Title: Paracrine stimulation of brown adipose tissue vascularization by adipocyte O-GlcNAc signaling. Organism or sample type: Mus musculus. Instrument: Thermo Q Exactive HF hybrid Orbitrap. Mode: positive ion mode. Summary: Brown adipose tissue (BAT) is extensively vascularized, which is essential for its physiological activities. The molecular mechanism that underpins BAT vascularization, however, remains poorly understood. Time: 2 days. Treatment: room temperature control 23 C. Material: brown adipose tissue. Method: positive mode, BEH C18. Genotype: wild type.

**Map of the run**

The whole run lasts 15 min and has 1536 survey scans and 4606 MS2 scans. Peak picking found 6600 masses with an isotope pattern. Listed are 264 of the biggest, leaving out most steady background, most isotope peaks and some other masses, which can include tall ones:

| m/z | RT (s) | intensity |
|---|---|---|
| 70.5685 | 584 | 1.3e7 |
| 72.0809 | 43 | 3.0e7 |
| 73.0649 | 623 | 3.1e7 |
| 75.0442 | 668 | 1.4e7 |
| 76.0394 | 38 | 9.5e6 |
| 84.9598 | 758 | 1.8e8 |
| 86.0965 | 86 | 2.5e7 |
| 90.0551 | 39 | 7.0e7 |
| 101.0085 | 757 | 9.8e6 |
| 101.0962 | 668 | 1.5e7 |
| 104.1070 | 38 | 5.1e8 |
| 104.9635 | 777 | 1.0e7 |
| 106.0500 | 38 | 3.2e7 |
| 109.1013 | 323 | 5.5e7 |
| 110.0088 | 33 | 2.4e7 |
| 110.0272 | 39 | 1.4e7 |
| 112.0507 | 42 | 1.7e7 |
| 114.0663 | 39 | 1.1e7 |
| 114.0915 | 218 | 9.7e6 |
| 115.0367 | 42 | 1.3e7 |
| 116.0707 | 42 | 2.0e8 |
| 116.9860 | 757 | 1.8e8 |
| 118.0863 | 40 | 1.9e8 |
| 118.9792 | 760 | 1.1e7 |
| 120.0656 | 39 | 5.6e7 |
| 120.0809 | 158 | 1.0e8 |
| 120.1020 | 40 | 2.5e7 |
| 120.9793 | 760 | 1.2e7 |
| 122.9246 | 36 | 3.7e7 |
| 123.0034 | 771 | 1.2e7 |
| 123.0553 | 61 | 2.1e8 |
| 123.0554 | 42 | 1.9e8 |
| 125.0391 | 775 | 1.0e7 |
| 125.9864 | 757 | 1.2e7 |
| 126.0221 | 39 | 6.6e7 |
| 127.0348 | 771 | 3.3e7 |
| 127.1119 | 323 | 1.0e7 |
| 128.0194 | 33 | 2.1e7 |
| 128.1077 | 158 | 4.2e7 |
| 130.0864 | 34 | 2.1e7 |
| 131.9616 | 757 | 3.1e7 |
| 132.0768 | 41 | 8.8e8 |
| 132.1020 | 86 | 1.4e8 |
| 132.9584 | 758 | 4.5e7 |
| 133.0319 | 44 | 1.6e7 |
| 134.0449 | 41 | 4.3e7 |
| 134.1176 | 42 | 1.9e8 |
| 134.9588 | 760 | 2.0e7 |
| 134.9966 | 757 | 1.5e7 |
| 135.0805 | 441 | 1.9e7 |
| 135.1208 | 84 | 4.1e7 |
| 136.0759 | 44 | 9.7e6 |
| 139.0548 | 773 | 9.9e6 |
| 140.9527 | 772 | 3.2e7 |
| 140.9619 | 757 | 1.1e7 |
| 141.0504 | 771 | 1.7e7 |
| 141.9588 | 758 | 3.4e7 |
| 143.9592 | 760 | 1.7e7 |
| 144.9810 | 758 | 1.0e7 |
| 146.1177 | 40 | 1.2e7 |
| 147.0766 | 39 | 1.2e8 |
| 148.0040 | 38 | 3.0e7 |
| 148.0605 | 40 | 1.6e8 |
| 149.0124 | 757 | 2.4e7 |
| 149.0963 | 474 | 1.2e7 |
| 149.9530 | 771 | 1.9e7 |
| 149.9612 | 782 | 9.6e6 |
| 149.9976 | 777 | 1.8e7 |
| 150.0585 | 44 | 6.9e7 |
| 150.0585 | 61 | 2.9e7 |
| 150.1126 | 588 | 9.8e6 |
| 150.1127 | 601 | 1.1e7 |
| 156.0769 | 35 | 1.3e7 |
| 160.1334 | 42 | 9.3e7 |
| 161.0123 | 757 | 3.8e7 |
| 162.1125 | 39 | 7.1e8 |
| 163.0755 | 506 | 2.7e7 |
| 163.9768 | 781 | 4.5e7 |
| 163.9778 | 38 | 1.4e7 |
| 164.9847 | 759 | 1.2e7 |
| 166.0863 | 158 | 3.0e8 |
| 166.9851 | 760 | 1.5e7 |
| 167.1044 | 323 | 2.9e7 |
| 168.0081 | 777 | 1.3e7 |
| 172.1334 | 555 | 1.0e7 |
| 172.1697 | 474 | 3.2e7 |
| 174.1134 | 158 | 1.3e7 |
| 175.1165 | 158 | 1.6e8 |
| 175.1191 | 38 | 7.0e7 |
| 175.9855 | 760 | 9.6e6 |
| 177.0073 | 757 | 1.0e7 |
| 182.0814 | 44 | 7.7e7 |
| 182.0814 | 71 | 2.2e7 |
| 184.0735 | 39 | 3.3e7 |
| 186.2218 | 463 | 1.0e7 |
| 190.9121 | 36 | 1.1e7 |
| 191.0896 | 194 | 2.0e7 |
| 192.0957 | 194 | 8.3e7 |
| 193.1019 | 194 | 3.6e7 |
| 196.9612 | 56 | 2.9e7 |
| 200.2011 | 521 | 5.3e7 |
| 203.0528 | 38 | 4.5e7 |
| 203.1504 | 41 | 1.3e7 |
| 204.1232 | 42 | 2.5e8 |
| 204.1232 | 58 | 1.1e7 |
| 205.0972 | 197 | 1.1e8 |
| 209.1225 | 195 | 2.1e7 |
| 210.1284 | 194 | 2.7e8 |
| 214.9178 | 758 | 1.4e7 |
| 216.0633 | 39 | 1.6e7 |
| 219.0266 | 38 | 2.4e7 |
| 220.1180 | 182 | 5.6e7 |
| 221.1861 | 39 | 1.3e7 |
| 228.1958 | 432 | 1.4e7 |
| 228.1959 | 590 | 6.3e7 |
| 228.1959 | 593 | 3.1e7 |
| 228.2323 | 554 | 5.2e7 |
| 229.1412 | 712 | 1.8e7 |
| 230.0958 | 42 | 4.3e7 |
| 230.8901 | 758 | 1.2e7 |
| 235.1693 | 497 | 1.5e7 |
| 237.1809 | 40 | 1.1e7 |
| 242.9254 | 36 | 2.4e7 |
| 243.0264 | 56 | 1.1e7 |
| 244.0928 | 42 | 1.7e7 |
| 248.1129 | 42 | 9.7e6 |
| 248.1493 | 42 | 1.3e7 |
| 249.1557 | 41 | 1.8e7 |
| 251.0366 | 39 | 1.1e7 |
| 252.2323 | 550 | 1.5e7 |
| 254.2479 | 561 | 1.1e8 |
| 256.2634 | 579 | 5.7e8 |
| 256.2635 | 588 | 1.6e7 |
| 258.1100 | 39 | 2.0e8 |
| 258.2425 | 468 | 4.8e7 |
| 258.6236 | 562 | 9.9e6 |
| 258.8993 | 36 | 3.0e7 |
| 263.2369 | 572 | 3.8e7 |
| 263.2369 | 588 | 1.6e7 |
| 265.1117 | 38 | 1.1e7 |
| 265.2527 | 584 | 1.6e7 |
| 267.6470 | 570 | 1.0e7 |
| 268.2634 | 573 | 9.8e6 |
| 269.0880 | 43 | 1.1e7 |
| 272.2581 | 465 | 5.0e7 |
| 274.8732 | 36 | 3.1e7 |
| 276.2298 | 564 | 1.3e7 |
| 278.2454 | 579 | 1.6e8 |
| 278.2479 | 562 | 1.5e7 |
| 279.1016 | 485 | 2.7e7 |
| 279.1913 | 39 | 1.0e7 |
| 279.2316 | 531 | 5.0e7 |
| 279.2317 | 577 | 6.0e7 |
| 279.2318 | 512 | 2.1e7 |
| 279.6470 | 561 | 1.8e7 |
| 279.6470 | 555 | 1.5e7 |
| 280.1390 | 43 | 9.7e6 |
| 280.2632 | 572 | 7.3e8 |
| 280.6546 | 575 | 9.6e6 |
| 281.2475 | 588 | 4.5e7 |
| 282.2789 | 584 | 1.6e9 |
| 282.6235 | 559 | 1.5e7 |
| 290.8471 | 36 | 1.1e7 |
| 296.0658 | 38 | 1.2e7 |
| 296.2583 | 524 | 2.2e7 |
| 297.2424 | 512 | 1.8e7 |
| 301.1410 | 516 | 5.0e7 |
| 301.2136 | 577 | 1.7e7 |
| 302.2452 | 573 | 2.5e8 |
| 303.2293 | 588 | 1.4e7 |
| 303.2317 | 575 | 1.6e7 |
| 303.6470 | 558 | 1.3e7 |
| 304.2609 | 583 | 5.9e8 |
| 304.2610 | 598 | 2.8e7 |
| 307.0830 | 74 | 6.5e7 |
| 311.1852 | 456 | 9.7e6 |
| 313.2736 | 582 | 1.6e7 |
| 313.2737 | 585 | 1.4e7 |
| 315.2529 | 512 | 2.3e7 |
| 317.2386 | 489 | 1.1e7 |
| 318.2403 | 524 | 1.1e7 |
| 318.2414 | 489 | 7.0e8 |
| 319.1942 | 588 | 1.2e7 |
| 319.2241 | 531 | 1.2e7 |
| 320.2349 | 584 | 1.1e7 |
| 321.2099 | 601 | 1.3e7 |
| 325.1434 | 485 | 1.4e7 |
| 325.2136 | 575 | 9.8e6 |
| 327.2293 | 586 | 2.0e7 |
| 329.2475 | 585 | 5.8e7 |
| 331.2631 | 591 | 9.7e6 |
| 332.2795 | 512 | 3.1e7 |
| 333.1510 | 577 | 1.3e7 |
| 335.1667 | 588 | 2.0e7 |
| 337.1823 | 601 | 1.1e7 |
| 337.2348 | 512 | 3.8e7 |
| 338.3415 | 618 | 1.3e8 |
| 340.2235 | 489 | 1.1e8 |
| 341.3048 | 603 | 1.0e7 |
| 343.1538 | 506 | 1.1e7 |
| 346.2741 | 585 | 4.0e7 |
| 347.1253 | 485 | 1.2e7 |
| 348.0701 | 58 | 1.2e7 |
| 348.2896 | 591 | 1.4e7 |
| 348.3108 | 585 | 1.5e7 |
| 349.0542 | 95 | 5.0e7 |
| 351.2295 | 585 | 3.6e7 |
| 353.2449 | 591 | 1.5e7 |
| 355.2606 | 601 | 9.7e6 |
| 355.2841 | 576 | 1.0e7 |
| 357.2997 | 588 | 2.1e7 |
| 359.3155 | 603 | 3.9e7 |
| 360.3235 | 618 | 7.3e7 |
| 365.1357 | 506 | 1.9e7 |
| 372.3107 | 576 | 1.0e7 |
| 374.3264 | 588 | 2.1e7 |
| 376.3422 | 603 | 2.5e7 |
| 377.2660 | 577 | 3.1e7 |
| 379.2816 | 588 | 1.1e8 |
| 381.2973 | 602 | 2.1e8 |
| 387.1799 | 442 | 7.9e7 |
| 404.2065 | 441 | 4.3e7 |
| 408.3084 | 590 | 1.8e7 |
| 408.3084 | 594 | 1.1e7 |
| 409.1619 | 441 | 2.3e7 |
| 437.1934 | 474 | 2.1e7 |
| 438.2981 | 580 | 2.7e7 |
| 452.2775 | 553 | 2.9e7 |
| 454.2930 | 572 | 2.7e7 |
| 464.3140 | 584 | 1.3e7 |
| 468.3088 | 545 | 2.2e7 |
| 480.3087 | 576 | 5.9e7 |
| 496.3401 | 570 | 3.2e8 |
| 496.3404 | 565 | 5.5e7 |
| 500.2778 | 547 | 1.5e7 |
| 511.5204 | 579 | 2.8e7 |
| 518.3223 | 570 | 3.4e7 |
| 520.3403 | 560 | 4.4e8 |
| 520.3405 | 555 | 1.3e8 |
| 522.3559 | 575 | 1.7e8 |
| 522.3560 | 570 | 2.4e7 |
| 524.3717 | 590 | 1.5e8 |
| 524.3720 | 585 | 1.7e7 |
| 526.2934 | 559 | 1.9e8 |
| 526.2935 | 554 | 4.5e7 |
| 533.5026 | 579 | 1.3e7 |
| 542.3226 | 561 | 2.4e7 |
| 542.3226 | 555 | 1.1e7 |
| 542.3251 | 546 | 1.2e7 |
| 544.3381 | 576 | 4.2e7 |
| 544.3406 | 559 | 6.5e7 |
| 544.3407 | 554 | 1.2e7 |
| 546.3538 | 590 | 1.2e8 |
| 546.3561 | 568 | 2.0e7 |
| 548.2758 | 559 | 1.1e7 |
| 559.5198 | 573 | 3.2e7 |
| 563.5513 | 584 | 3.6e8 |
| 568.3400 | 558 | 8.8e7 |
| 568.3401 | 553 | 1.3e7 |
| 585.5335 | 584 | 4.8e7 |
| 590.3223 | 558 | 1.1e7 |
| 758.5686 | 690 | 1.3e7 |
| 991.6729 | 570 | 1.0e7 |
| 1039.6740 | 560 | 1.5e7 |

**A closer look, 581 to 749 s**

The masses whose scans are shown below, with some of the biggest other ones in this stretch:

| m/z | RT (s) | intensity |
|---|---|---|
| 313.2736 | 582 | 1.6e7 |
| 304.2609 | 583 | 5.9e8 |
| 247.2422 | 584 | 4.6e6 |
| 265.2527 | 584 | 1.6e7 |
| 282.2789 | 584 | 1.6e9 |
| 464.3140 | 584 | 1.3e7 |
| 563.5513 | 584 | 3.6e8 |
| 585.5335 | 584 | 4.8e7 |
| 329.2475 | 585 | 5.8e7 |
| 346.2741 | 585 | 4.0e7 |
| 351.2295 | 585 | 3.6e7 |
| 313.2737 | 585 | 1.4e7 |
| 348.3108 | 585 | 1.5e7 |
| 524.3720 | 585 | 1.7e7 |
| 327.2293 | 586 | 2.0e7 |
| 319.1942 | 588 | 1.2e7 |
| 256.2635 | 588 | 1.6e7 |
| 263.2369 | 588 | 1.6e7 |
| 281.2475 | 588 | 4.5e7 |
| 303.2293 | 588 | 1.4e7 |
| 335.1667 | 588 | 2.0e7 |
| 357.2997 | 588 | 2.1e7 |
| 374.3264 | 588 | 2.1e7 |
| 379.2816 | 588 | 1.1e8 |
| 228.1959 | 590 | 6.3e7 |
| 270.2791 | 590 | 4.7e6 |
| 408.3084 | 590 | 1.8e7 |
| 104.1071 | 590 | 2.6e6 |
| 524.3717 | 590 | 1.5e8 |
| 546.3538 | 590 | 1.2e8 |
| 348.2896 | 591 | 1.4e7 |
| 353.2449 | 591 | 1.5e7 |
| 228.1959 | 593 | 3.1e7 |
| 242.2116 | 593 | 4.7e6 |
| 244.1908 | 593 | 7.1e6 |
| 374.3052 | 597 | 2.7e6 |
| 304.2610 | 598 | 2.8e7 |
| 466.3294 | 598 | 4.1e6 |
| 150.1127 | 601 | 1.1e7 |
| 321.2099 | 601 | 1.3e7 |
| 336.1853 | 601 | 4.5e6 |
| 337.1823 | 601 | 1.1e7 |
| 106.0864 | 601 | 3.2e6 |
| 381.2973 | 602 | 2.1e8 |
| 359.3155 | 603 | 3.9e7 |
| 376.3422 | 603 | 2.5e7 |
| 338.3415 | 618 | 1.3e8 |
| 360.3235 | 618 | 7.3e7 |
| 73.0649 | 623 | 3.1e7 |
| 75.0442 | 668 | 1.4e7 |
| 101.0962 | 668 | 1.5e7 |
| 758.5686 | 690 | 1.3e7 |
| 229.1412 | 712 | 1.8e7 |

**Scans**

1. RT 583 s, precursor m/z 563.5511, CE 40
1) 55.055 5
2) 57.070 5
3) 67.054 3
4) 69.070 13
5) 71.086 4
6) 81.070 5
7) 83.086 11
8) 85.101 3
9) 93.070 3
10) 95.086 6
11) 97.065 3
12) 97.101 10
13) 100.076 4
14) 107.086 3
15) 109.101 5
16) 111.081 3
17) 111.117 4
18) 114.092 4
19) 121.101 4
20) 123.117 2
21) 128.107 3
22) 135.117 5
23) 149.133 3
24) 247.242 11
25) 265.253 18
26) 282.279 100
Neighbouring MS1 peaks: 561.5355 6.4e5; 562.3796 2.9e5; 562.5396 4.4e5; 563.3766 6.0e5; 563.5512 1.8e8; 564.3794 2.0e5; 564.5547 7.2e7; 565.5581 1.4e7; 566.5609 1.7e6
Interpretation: Composition C36H71N2O2+; not identified further. Likely class: Fatty Acyls.
Peaks: 282.279 C18H36NO+; 265.253 C18H33O+; 247.242 C18H31+; 135.117 C10H15+; 121.101 C9H13+; 114.092 C6H12NO+; 111.117 C8H15+; 109.101 C8H13+; 100.076 C5H10NO+; 97.101 C7H13+; 95.086 C7H11+; 83.086 C6H11+; 81.070 C6H9+; 69.070 C5H9+; 57.070 C4H9+; 55.055 C4H7+

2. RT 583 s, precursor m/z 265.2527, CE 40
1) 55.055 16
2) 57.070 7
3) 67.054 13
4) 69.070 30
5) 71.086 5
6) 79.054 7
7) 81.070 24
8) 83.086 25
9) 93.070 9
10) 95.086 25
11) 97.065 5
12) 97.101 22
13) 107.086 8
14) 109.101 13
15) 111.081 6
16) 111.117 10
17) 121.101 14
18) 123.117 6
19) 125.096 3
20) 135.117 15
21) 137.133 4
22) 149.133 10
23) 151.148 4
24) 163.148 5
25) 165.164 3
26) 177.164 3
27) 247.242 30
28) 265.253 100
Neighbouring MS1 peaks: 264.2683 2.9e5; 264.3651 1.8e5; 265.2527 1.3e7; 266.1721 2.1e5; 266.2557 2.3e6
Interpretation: Appears at about the same time as scan 1, which has this ion among its fragments, so it may be a piece formed before the scan. From this scan alone: Composition C18H33O+; not identified further. Likely class: Fatty Acyls.
Peaks: 265.253 C18H33O+ precursor; 247.242 C18H31+ (H2O lost); 177.164 C13H21+ (C5H12O lost); 165.164 C12H21+; 163.148 C12H19+; 151.148 C11H19+; 149.133 C11H17+; 137.133 C10H17+; 135.117 C10H15+; 125.096 C8H13O+; 123.117 C9H15+; 121.101 C9H13+; 111.117 C8H15+; 111.081 C7H11O+; 109.101 C8H13+; 107.086 C8H11+; 97.101 C7H13+; 97.065 C6H9O+; 95.086 C7H11+; 93.070 C7H9+; 83.086 C6H11+; 81.070 C6H9+; 79.054 C6H7+; 71.086 C5H11+; 69.070 C5H9+; 67.054 C5H7+; 57.070 C4H9+; 55.055 C4H7+

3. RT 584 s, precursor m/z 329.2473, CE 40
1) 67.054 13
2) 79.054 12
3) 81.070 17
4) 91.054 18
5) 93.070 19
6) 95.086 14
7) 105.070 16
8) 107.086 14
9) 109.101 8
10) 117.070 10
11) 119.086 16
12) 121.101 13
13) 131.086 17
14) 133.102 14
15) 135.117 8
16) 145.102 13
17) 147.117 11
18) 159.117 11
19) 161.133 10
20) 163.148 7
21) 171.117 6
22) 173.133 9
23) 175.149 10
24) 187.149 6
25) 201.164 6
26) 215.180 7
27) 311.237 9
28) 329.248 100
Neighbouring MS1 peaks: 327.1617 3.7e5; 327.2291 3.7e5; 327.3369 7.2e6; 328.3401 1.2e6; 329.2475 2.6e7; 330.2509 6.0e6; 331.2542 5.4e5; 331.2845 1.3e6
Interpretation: Composition C22H33O2+; not identified further. Likely class: Fatty Acyls.
Peaks: 329.248 C22H33O2+ precursor; 311.237 C22H31O+ (H2O lost); 215.180 C16H23+; 201.164 C15H21+; 187.149 C14H19+; 175.149 C13H19+; 173.133 C13H17+; 171.117 C13H15+; 163.148 C12H19+; 161.133 C12H17+; 159.117 C12H15+; 147.117 C11H15+; 145.102 C11H13+; 135.117 C10H15+; 133.102 C10H13+; 131.086 C10H11+; 121.101 C9H13+; 119.086 C9H11+; 117.070 C9H9+; 109.101 C8H13+; 107.086 C8H11+; 105.070 C8H9+; 95.086 C7H11+; 93.070 C7H9+; 91.054 C7H7+; 81.070 C6H9+; 79.054 C6H7+; 67.054 C5H7+

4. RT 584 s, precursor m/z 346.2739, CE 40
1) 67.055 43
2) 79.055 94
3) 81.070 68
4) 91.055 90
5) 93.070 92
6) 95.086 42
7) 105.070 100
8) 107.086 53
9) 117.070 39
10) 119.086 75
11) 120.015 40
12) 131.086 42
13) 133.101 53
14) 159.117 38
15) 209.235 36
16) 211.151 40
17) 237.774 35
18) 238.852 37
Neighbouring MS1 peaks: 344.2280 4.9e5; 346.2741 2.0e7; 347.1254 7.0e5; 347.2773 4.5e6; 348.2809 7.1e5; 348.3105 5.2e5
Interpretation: Composition C22H36NO2+; not identified further.
Peaks: 159.117 C12H15+; 133.101 C10H13+; 131.086 C10H11+; 119.086 C9H11+; 117.070 C9H9+; 107.086 C8H11+; 105.070 C8H9+; 95.086 C7H11+; 93.070 C7H9+; 91.055 C7H7+; 81.070 C6H9+; 79.055 C6H7+; 67.055 C5H7+

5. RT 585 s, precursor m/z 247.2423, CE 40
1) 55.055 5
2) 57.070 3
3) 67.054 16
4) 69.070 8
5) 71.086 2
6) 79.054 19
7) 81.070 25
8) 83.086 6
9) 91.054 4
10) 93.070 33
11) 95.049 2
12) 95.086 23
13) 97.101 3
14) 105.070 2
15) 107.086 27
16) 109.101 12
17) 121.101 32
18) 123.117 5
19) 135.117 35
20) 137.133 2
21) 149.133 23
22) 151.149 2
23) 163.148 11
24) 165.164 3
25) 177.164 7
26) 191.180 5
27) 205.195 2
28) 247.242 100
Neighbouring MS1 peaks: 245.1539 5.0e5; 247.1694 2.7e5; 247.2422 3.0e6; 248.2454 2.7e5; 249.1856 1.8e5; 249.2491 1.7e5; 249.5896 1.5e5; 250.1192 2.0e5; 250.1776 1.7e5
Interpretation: Comes out with scan 1, which has this ion among its fragments, so it may be a piece broken off in the ion source. Going by this scan only: Composition C18H31+; not identified further.
Peaks: 247.242 C18H31+ precursor; 205.195 C15H25+ (C3H6 lost); 191.180 C14H23+ (C4H8 lost); 177.164 C13H21+ (C5H10 lost); 165.164 C12H21+ (C6H10 lost); 163.148 C12H19+ (C6H12 lost); 151.149 C11H19+ (C7H12 lost); 149.133 C11H17+ (C7H14 lost); 137.133 C10H17+; 135.117 C10H15+; 123.117 C9H15+; 121.101 C9H13+; 109.101 C8H13+; 107.086 C8H11+; 105.070 C8H9+; 97.101 C7H13+; 95.086 C7H11+; 93.070 C7H9+; 91.054 C7H7+; 83.086 C6H11+; 81.070 C6H9+; 79.054 C6H7+; 71.086 C5H11+; 69.070 C5H9+; 67.054 C5H7+; 57.070 C4H9+; 55.055 C4H7+

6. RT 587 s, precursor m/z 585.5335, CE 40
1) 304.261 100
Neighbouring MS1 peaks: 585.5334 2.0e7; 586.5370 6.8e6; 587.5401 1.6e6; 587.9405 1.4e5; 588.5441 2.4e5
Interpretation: Composition C36H70N2NaO2+; not identified further. This ion alone may not settle the call.
Peaks: 304.261 C18H35NNaO+

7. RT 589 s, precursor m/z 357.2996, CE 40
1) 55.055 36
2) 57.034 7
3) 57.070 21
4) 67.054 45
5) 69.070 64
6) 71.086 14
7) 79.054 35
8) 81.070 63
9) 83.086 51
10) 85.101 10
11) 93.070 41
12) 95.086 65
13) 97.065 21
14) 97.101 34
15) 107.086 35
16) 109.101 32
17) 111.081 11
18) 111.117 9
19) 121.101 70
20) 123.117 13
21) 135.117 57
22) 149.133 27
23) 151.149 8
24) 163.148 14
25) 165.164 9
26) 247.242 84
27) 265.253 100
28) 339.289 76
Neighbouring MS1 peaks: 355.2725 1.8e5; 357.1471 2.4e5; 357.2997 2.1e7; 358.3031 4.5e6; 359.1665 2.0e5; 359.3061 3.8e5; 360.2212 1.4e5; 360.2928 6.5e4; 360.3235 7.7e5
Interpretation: Lipid MG 18:1 (C21H40O4, [M+H]+); chains and positions are not fixed.
Peaks: 339.289 C21H39O3+ (H2O lost); 265.253 C18H33O+ (C3H8O3 lost); 247.242 C18H31+; 165.164 C12H21+; 163.148 C12H19+; 151.149 C11H19+; 149.133 C11H17+; 135.117 C10H15+; 123.117 C9H15+; 121.101 C9H13+; 111.117 C8H15+; 111.081 C7H11O+; 109.101 C8H13+; 107.086 C8H11+; 97.101 C7H13+; 97.065 C6H9O+; 95.086 C7H11+; 93.070 C7H9+; 85.101 C6H13+; 83.086 C6H11+; 81.070 C6H9+; 79.054 C6H7+; 71.086 C5H11+; 69.070 C5H9+; 67.054 C5H7+; 57.070 C4H9+; 57.034 C3H5O+; 55.055 C4H7+

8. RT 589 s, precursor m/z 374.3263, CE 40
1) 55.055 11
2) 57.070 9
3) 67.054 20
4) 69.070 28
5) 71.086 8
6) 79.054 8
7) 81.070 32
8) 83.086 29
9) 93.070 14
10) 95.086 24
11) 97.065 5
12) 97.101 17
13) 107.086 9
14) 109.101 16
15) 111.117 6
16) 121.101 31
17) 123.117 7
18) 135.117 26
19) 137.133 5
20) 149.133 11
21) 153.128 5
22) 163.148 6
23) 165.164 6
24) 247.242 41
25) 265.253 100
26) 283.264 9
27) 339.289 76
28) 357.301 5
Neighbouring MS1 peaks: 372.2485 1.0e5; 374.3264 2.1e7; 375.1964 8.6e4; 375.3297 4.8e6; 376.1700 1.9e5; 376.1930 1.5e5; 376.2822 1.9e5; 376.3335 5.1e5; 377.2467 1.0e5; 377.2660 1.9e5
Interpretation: Appears at about the same time as scan 7, and the two masses fit one molecule, C21H40O4, as [M+H]+ there and [M+NH4]+ here. [M+NH4]+ of C21H40O4. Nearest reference: MG 18:1; the fit is partial. Compound class: monoacylglycerol.
Peaks: 339.289 C21H39O3+ (H2O + NH3 lost); 265.253 C18H33O+; 247.242 C18H31+; 165.164 C12H21+; 163.148 C12H19+; 153.128 C10H17O+; 149.133 C11H17+; 137.133 C10H17+; 135.117 C10H15+; 123.117 C9H15+; 121.101 C9H13+; 111.117 C8H15+; 109.101 C8H13+; 107.086 C8H11+; 97.101 C7H13+; 97.065 C6H9O+; 95.086 C7H11+; 93.070 C7H9+; 83.086 C6H11+; 81.070 C6H9+; 79.054 C6H7+; 71.086 C5H11+

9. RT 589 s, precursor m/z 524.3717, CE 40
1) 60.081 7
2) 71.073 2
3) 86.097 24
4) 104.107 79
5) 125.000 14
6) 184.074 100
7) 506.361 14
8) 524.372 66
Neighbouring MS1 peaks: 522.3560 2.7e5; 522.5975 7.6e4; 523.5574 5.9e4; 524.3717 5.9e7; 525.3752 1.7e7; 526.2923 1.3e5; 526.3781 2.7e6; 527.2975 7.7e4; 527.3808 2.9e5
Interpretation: Lipid: LPC 18:0 (C26H54NO7P, [M+H]+). The spectrum gives chain length, not branching or attachment site.
Peaks: 524.372 C26H55NO7P+ precursor; 506.361 C26H53NO6P+ (H2O lost); 184.074 C5H15NO4P+; 125.000 C2H6O4P+; 104.107 C5H14NO+; 86.097 C5H12N+; 60.081 C3H10N+

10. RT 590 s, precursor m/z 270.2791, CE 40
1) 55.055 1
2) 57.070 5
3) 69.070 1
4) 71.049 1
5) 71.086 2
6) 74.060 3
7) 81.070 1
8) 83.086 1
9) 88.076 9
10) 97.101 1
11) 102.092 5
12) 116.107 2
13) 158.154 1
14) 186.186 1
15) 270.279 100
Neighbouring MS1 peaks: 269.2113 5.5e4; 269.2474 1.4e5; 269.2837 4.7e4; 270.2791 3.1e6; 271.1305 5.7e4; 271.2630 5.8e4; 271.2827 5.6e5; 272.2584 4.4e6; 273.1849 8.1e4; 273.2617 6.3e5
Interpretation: Tentatively Heptadecanamide, CCCCCCCCCCCCCCCCC(N)=O or a related isomer (C17H35NO, [M+H]+). Likely class: Fatty Acyls.
Peaks: 270.279 C17H36NO+ precursor; 186.186 C11H24NO+ (C6H12 lost); 158.154 C9H20NO+; 116.107 C6H14NO+; 102.092 C5H12NO+; 97.101 C7H13+; 88.076 C4H10NO+; 83.086 C6H11+; 81.070 C6H9+; 74.060 C3H8NO+; 71.086 C5H11+; 71.049 C4H7O+; 69.070 C5H9+; 57.070 C4H9+; 55.055 C4H7+

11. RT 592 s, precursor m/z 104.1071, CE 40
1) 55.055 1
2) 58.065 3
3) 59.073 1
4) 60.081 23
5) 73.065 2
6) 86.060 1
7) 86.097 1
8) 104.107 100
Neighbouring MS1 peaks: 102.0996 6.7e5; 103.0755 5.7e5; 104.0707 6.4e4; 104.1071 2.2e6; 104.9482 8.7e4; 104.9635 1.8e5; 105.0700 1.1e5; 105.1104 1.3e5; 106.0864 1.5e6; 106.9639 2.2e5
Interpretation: Appears at about the same time as scan 9, whose fragments include this mass, so it may be a piece broken off in the ion source. From this scan alone: Composition C5H14NO+; not identified further. Likely class: Organonitrogen compounds. Possibly formed in the source.
Peaks: 104.107 C5H14NO+ precursor; 73.065 C4H9O+ (CH5N lost); 60.081 C3H10N+ (C2H4O lost); 58.065 C3H8N+ (C2H6O lost)

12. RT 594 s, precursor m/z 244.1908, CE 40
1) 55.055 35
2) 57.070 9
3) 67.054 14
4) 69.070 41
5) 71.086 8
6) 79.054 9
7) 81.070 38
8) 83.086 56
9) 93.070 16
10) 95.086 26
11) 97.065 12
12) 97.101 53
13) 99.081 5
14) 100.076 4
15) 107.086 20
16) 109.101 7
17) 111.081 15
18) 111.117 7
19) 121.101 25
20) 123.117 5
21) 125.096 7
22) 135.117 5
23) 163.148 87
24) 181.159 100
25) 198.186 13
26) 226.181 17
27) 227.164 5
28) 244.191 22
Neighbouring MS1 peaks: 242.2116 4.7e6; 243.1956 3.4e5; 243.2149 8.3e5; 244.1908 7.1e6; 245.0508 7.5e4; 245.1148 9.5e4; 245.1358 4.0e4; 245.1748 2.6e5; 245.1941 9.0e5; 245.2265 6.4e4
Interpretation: C13H26NO3+; most likely C13H25NO3 as [M+H]+. No structure assigned. Likely class: Fatty Acyls.
Structure candidates for C13H25NO3 [M+H]+, most likely first: 13-amino-13-oxotridecanoic acid, NC(=O)CCCCCCCCCCCC(=O)O (in silico): 0.13; other: 0.87
Peaks: 244.191 C13H26NO3+ precursor; 227.164 C13H23O3+ (NH3 lost); 226.181 C13H24NO2+ (H2O lost); 198.186 C12H24NO+ (CH2O2 lost); 181.159 C12H21O+ (CH5NO2 lost); 163.148 C12H19+; 135.117 C10H15+; 125.096 C8H13O+; 123.117 C9H15+; 121.101 C9H13+; 111.117 C8H15+; 111.081 C7H11O+; 109.101 C8H13+; 107.086 C8H11+; 100.076 C5H10NO+; 99.081 C6H11O+; 97.101 C7H13+; 97.065 C6H9O+; 95.086 C7H11+; 93.070 C7H9+; 83.086 C6H11+; 81.070 C6H9+; 79.054 C6H7+; 71.086 C5H11+; 69.070 C5H9+; 67.054 C5H7+; 57.070 C4H9+; 55.055 C4H7+

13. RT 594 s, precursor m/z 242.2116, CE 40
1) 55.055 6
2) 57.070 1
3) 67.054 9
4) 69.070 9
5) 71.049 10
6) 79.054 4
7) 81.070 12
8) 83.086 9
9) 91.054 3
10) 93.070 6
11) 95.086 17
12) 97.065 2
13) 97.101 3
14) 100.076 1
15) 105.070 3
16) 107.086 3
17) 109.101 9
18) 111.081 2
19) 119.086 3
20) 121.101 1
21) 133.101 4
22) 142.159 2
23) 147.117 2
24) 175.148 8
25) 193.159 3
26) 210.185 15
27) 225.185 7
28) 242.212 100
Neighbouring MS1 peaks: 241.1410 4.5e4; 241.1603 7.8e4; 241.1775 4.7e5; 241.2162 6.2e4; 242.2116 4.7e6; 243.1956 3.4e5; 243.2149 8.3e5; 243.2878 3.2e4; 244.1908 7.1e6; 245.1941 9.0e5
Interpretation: Composition C14H28NO2+; not identified further.
Peaks: 242.212 C14H28NO2+ precursor; 225.185 C14H25O2+ (NH3 lost); 210.185 C13H24NO+ (CH4O lost); 193.159 C13H21O+; 175.148 C13H19+; 147.117 C11H15+; 142.159 C9H20N+; 133.101 C10H13+; 121.101 C9H13+; 119.086 C9H11+; 111.081 C7H11O+; 109.101 C8H13+; 107.086 C8H11+; 105.070 C8H9+; 100.076 C5H10NO+; 97.101 C7H13+; 97.065 C6H9O+; 95.086 C7H11+; 93.070 C7H9+; 91.054 C7H7+; 83.086 C6H11+; 81.070 C6H9+; 79.054 C6H7+; 71.049 C4H7O+; 69.070 C5H9+; 67.054 C5H7+; 57.070 C4H9+; 55.055 C4H7+

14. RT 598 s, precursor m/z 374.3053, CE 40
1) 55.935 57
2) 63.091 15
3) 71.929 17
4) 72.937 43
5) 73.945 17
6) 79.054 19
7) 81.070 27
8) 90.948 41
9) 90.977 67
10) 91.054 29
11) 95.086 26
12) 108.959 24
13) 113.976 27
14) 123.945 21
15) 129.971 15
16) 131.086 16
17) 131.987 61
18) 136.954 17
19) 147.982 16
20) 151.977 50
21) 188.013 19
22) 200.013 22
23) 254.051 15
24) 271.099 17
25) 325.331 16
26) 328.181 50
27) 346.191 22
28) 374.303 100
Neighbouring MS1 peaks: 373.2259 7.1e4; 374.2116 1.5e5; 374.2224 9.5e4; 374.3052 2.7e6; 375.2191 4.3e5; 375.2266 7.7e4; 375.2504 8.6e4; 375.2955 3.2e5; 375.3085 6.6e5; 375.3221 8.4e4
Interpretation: No formula scored well. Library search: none.

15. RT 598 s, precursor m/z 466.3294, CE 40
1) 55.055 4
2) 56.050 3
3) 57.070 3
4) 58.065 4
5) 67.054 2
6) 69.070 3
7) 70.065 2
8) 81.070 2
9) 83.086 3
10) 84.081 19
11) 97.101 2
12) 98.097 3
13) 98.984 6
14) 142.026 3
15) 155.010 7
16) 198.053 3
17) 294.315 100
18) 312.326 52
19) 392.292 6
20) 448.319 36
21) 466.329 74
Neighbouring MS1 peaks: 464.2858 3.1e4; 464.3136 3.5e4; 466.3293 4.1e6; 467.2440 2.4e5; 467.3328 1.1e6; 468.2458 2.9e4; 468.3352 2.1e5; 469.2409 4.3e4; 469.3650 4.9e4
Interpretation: C23H49NO6P+; most likely C23H48NO6P as [M+H]+. No structure assigned. Likely class: Glycerophospholipids.
Peaks: 466.329 C23H49NO6P+ precursor; 448.319 C23H47NO5P+ (H2O lost); 392.292 C20H43NO4P+ (C3H6O2 lost); 312.326 C20H42NO+; 294.315 C20H40N+; 155.010 C3H8O5P+; 98.984 H4O4P+; 84.081 C5H10N+

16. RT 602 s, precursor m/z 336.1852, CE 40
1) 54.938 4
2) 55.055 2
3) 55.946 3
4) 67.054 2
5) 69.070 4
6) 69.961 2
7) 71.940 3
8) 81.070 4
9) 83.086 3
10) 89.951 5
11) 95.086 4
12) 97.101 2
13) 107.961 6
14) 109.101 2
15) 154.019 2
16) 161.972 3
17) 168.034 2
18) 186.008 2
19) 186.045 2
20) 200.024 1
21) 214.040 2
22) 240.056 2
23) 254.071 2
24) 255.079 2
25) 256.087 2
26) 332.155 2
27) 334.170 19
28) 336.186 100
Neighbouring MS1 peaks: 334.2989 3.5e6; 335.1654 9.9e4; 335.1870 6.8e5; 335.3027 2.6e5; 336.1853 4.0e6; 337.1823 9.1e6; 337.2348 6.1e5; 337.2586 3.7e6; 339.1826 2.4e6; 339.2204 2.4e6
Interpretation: No formula scored well. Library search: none.

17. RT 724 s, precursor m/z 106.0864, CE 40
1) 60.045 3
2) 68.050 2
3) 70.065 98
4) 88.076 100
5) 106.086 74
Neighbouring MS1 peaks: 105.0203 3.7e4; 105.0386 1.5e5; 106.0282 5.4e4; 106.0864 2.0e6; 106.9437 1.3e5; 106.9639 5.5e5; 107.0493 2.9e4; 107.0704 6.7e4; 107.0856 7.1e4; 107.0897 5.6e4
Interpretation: C4H11NO2, seen as [M+H]+; assigned to Diethanolamine, OCCNCCO. Likely class: Organonitrogen compounds.
Structure candidates for C4H11NO2 [M+H]+, most likely first: Diethanolamine, OCCNCCO: 0.92; other: 0.08
Peaks: 106.086 C4H12NO2+ precursor; 88.076 C4H10NO+ (H2O lost); 70.065 C4H8N+ (2 H2O lost)

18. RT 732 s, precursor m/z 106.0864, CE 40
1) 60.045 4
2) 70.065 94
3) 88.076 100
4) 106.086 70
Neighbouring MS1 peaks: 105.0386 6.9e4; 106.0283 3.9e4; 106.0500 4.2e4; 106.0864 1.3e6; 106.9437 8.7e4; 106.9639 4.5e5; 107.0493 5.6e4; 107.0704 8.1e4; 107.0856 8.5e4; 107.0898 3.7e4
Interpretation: C4H11NO2, seen as [M+H]+; assigned to Diethanolamine, OCCNCCO. Likely class: Organonitrogen compounds.
Structure candidates for C4H11NO2 [M+H]+, most likely first: Diethanolamine, OCCNCCO: 0.92; other: 0.08
Peaks: 106.086 C4H12NO2+ precursor; 88.076 C4H10NO+ (H2O lost); 70.065 C4H8N+ (2 H2O lost); 60.045 C2H6NO+ (C2H6O lost)

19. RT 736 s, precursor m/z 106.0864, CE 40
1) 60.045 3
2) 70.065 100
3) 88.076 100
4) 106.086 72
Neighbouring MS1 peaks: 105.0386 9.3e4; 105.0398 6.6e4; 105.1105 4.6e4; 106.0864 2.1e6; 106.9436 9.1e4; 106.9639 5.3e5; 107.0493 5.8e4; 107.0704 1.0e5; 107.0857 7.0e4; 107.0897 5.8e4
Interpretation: C4H11NO2, seen as [M+H]+; assigned to Diethanolamine, OCCNCCO. Likely class: Organonitrogen compounds.
Structure candidates for C4H11NO2 [M+H]+, most likely first: Diethanolamine, OCCNCCO: 0.92; other: 0.08
Peaks: 106.086 C4H12NO2+ precursor; 88.076 C4H10NO+ (H2O lost); 70.065 C4H8N+ (2 H2O lost)

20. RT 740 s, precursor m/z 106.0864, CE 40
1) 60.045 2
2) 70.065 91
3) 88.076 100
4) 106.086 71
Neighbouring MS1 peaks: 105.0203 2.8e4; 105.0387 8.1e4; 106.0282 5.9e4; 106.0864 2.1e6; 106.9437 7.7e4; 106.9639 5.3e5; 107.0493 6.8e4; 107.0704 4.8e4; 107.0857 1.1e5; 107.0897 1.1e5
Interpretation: C4H11NO2, seen as [M+H]+; assigned to Diethanolamine, OCCNCCO. Likely class: Organonitrogen compounds.
Structure candidates for C4H11NO2 [M+H]+, most likely first: Diethanolamine, OCCNCCO: 0.92; other: 0.08
Peaks: 106.086 C4H12NO2+ precursor; 88.076 C4H10NO+ (H2O lost); 70.065 C4H8N+ (2 H2O lost)

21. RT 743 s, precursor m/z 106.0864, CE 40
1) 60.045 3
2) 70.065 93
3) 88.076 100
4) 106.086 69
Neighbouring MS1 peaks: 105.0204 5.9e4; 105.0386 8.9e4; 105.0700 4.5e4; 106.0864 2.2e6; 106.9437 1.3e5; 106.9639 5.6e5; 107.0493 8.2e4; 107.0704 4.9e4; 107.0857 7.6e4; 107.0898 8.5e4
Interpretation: C4H11NO2, seen as [M+H]+; assigned to Diethanolamine, OCCNCCO. Likely class: Organonitrogen compounds.
Structure candidates for C4H11NO2 [M+H]+, most likely first: Diethanolamine, OCCNCCO: 0.92; other: 0.08
Peaks: 106.086 C4H12NO2+ precursor; 88.076 C4H10NO+ (H2O lost); 70.065 C4H8N+ (2 H2O lost)

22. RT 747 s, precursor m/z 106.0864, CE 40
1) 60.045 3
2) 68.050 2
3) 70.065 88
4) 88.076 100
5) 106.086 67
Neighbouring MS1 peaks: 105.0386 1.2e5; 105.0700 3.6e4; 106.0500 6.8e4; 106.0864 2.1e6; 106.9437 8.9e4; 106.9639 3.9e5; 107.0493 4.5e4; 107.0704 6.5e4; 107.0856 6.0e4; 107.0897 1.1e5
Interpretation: C4H11NO2, seen as [M+H]+; assigned to Diethanolamine, OCCNCCO. Likely class: Organonitrogen compounds.
Structure candidates for C4H11NO2 [M+H]+, most likely first: Diethanolamine, OCCNCCO: 0.92; other: 0.08
Peaks: 106.086 C4H12NO2+ precursor; 88.076 C4H10NO+ (H2O lost); 70.065 C4H8N+ (2 H2O lost)

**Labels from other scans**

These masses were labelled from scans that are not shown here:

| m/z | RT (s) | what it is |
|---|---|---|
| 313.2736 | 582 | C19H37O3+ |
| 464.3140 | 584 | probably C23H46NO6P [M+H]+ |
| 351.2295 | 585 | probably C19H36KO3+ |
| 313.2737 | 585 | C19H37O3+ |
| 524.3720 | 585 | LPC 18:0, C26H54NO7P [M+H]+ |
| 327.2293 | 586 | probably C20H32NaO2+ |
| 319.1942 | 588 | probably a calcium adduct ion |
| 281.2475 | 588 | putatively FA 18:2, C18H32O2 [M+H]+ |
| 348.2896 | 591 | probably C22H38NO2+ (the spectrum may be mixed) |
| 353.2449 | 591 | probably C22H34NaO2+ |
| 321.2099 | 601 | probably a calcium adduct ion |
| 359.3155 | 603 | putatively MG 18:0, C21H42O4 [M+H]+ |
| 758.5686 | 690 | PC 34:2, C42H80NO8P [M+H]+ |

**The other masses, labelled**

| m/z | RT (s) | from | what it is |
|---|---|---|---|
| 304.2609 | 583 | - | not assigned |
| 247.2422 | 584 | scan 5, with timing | C18H31+, probably an in-source fragment of the molecule that gives 563.5513 (C36H71N2O2+) |
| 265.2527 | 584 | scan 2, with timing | C18H33O+, probably an in-source fragment of the molecule that gives 563.5513 (C36H71N2O2+) |
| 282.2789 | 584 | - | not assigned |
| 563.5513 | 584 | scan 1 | C36H71N2O2+ |
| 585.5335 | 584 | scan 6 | probably C36H70N2NaO2+ |
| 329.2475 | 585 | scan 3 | C22H33O2+ |
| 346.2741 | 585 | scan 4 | C22H36NO2+ |
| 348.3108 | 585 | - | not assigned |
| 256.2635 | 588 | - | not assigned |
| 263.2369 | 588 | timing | probably [M+H-H2O]+ of the molecule that gives 281.2475 (putatively FA 18:2) |
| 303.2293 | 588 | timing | probably [M+Na]+ of the molecule that gives 281.2475 (putatively FA 18:2) |
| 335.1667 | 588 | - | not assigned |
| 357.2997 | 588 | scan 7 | MG 18:1, C21H40O4 [M+H]+ |
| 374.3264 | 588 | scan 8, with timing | probably [M+NH4]+ of the molecule that gives 357.2997 (MG 18:1) |
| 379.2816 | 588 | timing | probably [M+Na]+ of the molecule that gives 357.2997 (MG 18:1) |
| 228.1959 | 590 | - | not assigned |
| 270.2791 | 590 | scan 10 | tentatively Heptadecanamide or an isomer, C17H35NO [M+H]+, usually a lab contaminant |
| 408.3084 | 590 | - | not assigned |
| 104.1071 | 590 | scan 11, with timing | C5H14NO+, probably an in-source fragment of the molecule that gives 524.3717 (LPC 18:0) |
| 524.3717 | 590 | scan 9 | LPC 18:0, C26H54NO7P [M+H]+ |
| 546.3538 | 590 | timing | probably [M+Na]+ of the molecule that gives 524.3717 (LPC 18:0) |
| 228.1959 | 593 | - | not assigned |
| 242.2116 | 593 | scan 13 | C14H28NO2+ |
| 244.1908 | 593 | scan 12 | probably C13H25NO3 [M+H]+ |
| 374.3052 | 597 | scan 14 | not assigned |
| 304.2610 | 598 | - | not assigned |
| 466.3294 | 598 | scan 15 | probably C23H48NO6P [M+H]+ |
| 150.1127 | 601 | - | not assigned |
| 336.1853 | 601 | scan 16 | not assigned |
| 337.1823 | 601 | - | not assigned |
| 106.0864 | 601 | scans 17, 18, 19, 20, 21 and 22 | Diethanolamine, C4H11NO2 [M+H]+, usually a lab contaminant |
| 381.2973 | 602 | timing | probably [M+Na]+ of the molecule that gives 359.3155 (putatively MG 18:0) |
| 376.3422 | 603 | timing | probably [M+NH4]+ of the molecule that gives 359.3155 (putatively MG 18:0) |
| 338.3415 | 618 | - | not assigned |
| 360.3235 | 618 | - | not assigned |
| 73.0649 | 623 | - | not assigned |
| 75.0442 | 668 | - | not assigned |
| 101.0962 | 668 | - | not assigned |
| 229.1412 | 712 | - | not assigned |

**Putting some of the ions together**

- At 588 s, 3 masses probably come from one molecule, MG 18:1 (C21H40O4): 357.2997 [M+H]+, 379.2816 [M+Na]+ and 374.3264 [M+NH4]+.
- At 588 s, 3 masses probably come from one molecule, putatively FA 18:2 (C18H32O2): 281.2475 [M+H]+, 303.2293 [M+Na]+ and 263.2369 [M+H-H2O]+.
- At 590 s, 3 masses probably come from one molecule, LPC 18:0 (C26H54NO7P): 524.3717 [M+H]+, 546.3538 [M+Na]+ and 104.1071 fragment.
- At 603 s, 3 masses probably come from one molecule, putatively MG 18:0 (C21H42O4): 359.3155 [M+H]+, 381.2973 [M+Na]+ and 376.3422 [M+NH4]+.